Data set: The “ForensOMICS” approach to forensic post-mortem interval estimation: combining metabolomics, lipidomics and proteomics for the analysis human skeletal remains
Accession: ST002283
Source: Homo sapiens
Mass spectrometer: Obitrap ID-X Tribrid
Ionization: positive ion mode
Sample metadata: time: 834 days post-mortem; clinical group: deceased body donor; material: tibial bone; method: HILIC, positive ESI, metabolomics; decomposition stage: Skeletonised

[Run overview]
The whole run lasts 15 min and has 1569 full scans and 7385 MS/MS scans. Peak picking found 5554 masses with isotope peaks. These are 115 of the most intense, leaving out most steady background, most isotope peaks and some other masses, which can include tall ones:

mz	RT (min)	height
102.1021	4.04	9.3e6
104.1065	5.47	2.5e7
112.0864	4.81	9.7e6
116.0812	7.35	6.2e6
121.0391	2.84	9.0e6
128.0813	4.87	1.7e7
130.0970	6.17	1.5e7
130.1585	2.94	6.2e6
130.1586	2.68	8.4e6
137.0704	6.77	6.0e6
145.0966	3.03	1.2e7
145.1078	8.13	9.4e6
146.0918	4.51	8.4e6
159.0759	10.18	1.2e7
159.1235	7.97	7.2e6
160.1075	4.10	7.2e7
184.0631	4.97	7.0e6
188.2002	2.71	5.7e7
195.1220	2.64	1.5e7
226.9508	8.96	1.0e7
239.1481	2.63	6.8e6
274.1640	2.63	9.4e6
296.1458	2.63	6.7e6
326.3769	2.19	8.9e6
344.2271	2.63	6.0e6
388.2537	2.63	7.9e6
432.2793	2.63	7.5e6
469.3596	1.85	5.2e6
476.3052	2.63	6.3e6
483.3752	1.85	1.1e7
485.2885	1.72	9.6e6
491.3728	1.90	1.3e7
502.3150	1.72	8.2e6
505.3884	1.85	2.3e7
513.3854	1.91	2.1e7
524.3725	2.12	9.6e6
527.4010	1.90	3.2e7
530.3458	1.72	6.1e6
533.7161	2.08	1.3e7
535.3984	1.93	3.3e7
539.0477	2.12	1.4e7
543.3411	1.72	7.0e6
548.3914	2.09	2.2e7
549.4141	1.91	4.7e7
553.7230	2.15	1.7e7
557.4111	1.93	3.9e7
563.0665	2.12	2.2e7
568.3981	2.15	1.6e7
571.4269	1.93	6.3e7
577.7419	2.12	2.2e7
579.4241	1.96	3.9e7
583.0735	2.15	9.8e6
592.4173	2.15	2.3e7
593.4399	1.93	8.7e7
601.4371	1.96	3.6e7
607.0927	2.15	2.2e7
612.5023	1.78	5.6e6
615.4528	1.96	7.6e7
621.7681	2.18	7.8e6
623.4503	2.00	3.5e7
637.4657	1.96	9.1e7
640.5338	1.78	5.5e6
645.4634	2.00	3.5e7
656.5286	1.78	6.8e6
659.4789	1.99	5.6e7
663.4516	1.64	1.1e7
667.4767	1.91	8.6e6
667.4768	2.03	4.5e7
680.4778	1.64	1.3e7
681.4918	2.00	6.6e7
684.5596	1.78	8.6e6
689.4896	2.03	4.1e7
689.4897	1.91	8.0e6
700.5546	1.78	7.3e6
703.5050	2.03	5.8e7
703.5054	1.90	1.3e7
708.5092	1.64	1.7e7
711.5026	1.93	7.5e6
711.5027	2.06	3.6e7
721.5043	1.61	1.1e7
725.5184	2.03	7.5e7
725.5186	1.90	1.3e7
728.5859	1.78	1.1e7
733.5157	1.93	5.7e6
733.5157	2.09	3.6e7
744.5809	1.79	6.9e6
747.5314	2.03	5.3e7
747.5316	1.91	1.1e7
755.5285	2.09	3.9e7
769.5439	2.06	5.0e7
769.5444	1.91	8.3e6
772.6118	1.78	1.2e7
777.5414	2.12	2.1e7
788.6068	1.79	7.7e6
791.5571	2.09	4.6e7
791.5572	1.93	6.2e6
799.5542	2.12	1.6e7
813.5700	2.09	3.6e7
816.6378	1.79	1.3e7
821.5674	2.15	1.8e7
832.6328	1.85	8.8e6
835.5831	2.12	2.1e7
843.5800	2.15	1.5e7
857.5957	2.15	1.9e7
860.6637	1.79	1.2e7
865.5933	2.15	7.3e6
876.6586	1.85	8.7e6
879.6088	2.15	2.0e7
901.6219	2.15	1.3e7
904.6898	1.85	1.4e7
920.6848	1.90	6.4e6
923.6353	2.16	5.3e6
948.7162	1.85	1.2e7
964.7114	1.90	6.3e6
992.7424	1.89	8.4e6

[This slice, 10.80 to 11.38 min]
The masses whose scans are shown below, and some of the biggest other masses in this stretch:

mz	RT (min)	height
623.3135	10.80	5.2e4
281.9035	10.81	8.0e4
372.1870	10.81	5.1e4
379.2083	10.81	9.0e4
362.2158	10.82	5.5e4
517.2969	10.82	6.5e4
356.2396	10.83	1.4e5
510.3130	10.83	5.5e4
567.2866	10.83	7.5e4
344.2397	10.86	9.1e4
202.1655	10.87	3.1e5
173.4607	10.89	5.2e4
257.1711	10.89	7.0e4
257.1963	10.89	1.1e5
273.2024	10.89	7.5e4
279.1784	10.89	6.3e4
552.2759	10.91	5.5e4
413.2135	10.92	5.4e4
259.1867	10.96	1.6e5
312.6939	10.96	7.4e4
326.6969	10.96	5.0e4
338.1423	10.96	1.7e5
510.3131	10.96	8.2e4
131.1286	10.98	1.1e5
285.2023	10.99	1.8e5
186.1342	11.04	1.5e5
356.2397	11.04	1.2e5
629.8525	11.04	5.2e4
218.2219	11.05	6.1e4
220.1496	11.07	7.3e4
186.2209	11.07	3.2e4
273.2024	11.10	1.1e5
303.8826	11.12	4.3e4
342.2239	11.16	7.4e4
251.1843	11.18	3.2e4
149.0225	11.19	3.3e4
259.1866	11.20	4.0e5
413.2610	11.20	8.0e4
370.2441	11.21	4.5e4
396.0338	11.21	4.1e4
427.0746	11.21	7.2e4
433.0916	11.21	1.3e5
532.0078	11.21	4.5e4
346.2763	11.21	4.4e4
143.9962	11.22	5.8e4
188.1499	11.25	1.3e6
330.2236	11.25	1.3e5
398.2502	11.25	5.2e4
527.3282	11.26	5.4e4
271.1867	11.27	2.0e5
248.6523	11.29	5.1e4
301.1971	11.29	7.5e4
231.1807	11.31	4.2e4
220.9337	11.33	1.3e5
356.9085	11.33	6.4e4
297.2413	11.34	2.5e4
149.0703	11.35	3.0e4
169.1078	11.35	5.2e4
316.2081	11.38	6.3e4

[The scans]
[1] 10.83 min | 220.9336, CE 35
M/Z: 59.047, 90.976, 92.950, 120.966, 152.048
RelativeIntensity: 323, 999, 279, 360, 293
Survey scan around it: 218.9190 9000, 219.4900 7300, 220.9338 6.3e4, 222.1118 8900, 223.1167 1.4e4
Reads as inorganic or metal-containing ion.

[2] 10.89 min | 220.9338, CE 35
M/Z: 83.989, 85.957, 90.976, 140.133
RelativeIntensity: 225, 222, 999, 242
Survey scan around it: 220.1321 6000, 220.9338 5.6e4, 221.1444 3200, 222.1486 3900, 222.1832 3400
Reads as inorganic or metal-containing ion.

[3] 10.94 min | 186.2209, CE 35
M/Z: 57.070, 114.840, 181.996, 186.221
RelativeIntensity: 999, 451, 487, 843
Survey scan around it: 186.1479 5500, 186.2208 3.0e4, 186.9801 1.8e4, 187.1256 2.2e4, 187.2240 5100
Composition C12H28N+; not identified further.
Peak assignments: 57.070 C4H9+; 186.221 C12H28N+ precursor

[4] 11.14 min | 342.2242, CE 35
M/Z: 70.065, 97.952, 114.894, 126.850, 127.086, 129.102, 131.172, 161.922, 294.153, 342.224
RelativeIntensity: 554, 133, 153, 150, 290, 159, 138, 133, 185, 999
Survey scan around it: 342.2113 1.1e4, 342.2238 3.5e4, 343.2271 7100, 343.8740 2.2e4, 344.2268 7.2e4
Not annotated.

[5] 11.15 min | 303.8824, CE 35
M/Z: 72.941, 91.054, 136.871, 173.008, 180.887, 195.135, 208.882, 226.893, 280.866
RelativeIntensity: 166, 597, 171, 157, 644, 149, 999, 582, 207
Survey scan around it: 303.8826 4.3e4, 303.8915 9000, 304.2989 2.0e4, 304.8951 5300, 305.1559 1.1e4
Reads as inorganic or metal-containing ion.

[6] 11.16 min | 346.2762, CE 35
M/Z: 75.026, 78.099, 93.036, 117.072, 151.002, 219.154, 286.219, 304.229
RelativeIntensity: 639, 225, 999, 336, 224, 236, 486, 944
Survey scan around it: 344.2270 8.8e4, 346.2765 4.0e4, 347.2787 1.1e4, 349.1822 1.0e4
Neutral losses: C3H6 to 304.229. Candidate ion formulas, none certain: C19H40NO2S+ 0.36.

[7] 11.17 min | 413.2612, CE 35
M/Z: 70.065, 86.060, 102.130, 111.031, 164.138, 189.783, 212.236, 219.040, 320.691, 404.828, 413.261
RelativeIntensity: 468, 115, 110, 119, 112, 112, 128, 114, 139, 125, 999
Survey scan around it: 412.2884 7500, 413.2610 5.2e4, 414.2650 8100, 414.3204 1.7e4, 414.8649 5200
Unassigned.

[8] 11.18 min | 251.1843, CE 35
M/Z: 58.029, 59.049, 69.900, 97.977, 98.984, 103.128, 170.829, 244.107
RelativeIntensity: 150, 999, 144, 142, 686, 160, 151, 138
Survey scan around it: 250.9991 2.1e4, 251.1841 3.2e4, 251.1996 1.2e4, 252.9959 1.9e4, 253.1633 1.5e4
Ion formula probably C12H27O5+. This scan alone may not settle the call. Some main peaks are unassigned, so the spectrum may be mixed. The spectrum may be mixed.

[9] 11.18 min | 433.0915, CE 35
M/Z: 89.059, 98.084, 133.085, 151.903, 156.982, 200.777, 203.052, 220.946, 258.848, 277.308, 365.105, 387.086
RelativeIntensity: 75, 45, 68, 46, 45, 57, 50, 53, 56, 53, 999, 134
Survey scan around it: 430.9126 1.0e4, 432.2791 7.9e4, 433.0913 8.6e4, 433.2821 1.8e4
Neutral losses: CH2O2 to 387.086. Candidate ion formulas, none certain: C19H22NaO8S+ 0.44.

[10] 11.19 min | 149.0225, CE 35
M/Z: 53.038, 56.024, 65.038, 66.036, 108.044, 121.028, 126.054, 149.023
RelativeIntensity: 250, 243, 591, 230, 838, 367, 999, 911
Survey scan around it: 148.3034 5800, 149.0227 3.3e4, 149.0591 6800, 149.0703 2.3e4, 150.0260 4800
Composition C8H5O3+; not identified further. Some main peaks are unassigned, so the spectrum may be mixed.

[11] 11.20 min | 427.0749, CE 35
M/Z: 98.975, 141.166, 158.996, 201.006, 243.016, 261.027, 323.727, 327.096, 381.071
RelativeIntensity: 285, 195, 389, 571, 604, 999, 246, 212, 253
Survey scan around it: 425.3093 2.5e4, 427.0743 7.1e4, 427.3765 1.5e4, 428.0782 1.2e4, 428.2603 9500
Ion formula probably C11H25O13P2+.
Peak assignments: 158.996 C2H9O4P2+; 201.006 C4H11O5P2+; 243.016 C6H13O6P2+; 261.027 C6H15O7P2+; 327.096 C8H25O9P2+

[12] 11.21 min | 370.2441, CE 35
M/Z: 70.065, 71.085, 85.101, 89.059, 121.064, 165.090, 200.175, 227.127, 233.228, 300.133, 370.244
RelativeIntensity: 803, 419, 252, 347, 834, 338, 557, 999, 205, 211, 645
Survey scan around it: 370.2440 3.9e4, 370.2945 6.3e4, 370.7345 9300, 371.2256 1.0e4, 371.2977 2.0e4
Unknown. The spectrum may be mixed.

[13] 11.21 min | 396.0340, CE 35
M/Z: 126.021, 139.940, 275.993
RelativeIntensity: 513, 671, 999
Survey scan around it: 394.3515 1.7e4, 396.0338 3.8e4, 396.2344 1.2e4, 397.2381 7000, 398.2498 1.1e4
Reads as inorganic or metal-containing ion. This scan alone may not settle the call.

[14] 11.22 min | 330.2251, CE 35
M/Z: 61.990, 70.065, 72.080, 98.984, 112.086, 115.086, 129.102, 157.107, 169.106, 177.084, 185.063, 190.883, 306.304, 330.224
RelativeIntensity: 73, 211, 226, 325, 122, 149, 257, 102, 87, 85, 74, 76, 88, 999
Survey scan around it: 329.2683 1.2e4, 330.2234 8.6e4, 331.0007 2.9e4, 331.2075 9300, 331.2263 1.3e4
Unassigned.

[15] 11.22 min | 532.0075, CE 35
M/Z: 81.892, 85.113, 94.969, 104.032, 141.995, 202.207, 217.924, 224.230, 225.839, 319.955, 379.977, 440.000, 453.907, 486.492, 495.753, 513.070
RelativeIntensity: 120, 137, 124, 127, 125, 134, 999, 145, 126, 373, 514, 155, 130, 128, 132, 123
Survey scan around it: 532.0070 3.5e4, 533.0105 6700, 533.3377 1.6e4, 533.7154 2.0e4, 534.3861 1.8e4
Reads as inorganic or metal-containing ion.

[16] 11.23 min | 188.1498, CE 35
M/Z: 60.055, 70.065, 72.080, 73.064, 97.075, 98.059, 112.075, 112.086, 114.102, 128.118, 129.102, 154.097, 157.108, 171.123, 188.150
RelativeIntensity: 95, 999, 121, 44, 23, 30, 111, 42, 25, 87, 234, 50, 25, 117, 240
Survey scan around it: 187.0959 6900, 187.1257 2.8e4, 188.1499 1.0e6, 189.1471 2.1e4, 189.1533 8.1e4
Tentatively 2-amino-5-(diaminomethylideneamino)-N-methylpentanamide, CNC(=O)C(N)CCCN=C(N)N (C7H17N5O, [M+H]+).
Peak assignments: 70.065 C4H8N+; 72.080 C4H10N+; 73.064 C4H9O+; 112.086 C5H10N3+; 128.118 C6H14N3+; 129.102 C6H13N2O+; 171.123 C7H15N4O+; 188.150 C7H18N5O+ precursor
Chance of each structure for C7H17N5O [M+H]+: 2-amino-5-(diaminomethylideneamino)-N-methylpentanamide, CNC(=O)C(N)CCCN=C(N)N, p=0.63; none of these, p=0.37

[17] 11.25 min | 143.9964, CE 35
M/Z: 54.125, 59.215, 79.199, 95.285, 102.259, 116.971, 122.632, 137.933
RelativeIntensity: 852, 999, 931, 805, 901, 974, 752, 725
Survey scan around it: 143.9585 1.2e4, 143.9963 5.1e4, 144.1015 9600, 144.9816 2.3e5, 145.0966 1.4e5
Reads as inorganic or metal-containing ion. This scan alone may not settle the call.

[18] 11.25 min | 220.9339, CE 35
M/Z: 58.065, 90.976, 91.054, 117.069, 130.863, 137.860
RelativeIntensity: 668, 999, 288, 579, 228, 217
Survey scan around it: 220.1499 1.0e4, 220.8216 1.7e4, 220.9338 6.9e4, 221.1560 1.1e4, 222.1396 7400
Unknown.

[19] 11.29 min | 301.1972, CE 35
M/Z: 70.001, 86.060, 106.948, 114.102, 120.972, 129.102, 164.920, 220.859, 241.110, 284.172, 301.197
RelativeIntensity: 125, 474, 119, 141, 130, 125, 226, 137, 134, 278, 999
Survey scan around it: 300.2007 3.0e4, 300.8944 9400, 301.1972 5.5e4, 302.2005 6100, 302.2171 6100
Composition C12H25N6O3+; not identified further. This scan alone may not settle the call.

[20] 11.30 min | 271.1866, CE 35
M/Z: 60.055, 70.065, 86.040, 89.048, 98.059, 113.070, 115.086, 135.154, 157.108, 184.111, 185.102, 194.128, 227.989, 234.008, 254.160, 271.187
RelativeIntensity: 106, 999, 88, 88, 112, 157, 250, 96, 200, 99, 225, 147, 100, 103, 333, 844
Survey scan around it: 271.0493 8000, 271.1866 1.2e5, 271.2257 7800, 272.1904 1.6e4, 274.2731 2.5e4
Likely formula C11H22N6O2 ([M+H]+, ion C11H23N6O2+).
Peak assignments: 70.065 C4H8N+; 98.059 C5H8NO+; 113.070 C5H9N2O+; 115.086 C5H11N2O+; 157.108 C6H13N4O+; 185.102 C7H13N4O2+; 194.128 C10H16N3O+; 254.160 C11H20N5O2+; 271.187 C11H23N6O2+ precursor
Chance of each structure for C11H22N6O2 [M+H]+: NC(N)=NCCCC(N)C(=O)NC(=O)C1CCCN1 (in silico), p=0.06; N=C(N)NCCCC(NC(=O)C1CCCN1)C(N)=O (in silico), p=0.05; none of these, p=0.89

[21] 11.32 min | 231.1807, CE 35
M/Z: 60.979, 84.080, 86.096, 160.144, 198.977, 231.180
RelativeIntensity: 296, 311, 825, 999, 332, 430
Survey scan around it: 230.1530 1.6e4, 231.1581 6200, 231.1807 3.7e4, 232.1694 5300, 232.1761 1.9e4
Ion formula probably C10H23N4O2+.
Peak assignments: 84.080 C5H10N+; 86.096 C5H12N+; 160.144 C7H18N3O+; 231.180 C10H23N4O2+ precursor
Chance of each structure for C10H22N4O2 [M+H]+: CC(N)C(=O)NCC(=O)NCCCCCN (in silico), p=0.10; none of these, p=0.90

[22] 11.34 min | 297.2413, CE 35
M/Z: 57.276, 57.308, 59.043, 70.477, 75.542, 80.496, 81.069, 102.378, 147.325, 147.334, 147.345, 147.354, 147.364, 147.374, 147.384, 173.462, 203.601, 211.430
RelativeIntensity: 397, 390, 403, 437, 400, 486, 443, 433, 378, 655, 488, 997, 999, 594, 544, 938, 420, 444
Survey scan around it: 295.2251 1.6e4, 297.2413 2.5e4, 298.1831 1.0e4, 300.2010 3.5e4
Composition C18H33O3+; not identified further. This scan alone may not settle the call. Some main peaks are unassigned, so the spectrum may be mixed.

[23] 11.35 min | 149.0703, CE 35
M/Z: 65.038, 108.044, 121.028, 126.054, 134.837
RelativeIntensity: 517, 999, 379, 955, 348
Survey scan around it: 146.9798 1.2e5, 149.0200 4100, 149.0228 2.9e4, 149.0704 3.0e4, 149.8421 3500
Ion formula probably C8H9N2O+. The spectrum may be mixed.

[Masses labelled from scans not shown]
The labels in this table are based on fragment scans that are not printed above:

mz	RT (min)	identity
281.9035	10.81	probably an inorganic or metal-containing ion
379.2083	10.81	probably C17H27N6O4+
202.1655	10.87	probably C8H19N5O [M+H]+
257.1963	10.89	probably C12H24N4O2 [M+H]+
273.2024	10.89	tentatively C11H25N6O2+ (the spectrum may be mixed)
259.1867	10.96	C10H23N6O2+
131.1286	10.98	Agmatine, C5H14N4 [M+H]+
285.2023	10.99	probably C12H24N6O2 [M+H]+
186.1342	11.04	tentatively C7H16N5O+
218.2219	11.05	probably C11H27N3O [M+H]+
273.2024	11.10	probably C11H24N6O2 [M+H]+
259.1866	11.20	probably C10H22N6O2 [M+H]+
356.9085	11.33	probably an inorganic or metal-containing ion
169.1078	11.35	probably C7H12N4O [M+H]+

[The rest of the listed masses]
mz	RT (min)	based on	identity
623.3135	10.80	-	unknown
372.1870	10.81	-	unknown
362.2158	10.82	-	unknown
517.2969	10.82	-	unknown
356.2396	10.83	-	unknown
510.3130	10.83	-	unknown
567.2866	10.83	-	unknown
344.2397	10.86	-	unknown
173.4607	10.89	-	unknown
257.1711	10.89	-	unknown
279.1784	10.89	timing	probably [M+Na]+ of the molecule that gives 257.1963 (C12H24N4O2)
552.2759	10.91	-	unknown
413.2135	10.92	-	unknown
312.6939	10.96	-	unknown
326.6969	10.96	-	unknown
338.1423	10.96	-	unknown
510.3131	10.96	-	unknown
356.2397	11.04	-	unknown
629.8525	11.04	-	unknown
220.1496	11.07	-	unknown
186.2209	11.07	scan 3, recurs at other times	C12H28N+ (perhaps background, or a peak's tail)
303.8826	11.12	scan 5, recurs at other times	probably an inorganic or metal-containing ion (perhaps background, or a peak's tail)
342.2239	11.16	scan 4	unknown
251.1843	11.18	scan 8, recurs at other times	tentatively C12H27O5+ (the spectrum may be mixed) (perhaps background, or a peak's tail)
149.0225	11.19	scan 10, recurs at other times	probably C8H5O3+ (the spectrum may be mixed) (perhaps background, or a peak's tail)
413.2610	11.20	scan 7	unknown
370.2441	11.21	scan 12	unknown
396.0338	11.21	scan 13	probably an inorganic or metal-containing ion
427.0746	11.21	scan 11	tentatively C11H25O13P2+
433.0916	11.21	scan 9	unknown
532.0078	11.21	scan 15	probably an inorganic or metal-containing ion
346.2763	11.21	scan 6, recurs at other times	unknown (perhaps background, or a peak's tail)
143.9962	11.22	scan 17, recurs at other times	probably an inorganic or metal-containing ion (perhaps background, or a peak's tail)
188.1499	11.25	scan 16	tentatively 2-amino-5-(diaminomethylideneamino)-N-methylpentanamide, C7H17N5O [M+H]+
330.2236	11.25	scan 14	unknown
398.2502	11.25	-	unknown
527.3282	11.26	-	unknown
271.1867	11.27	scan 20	probably C11H22N6O2 [M+H]+
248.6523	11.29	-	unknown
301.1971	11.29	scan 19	probably C12H25N6O3+
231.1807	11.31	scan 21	tentatively C10H23N4O2+
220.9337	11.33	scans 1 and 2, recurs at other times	probably an inorganic or metal-containing ion (perhaps background, or a peak's tail)
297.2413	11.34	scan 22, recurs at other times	probably C18H33O3+ (the spectrum may be mixed) (perhaps background, or a peak's tail)
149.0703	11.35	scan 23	tentatively C8H9N2O+ (the spectrum may be mixed)
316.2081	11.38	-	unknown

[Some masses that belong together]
- At 10.89 min, 2 masses probably come from one molecule, C12H24N4O2: 257.1963 [M+H]+ and 279.1784 [M+Na]+.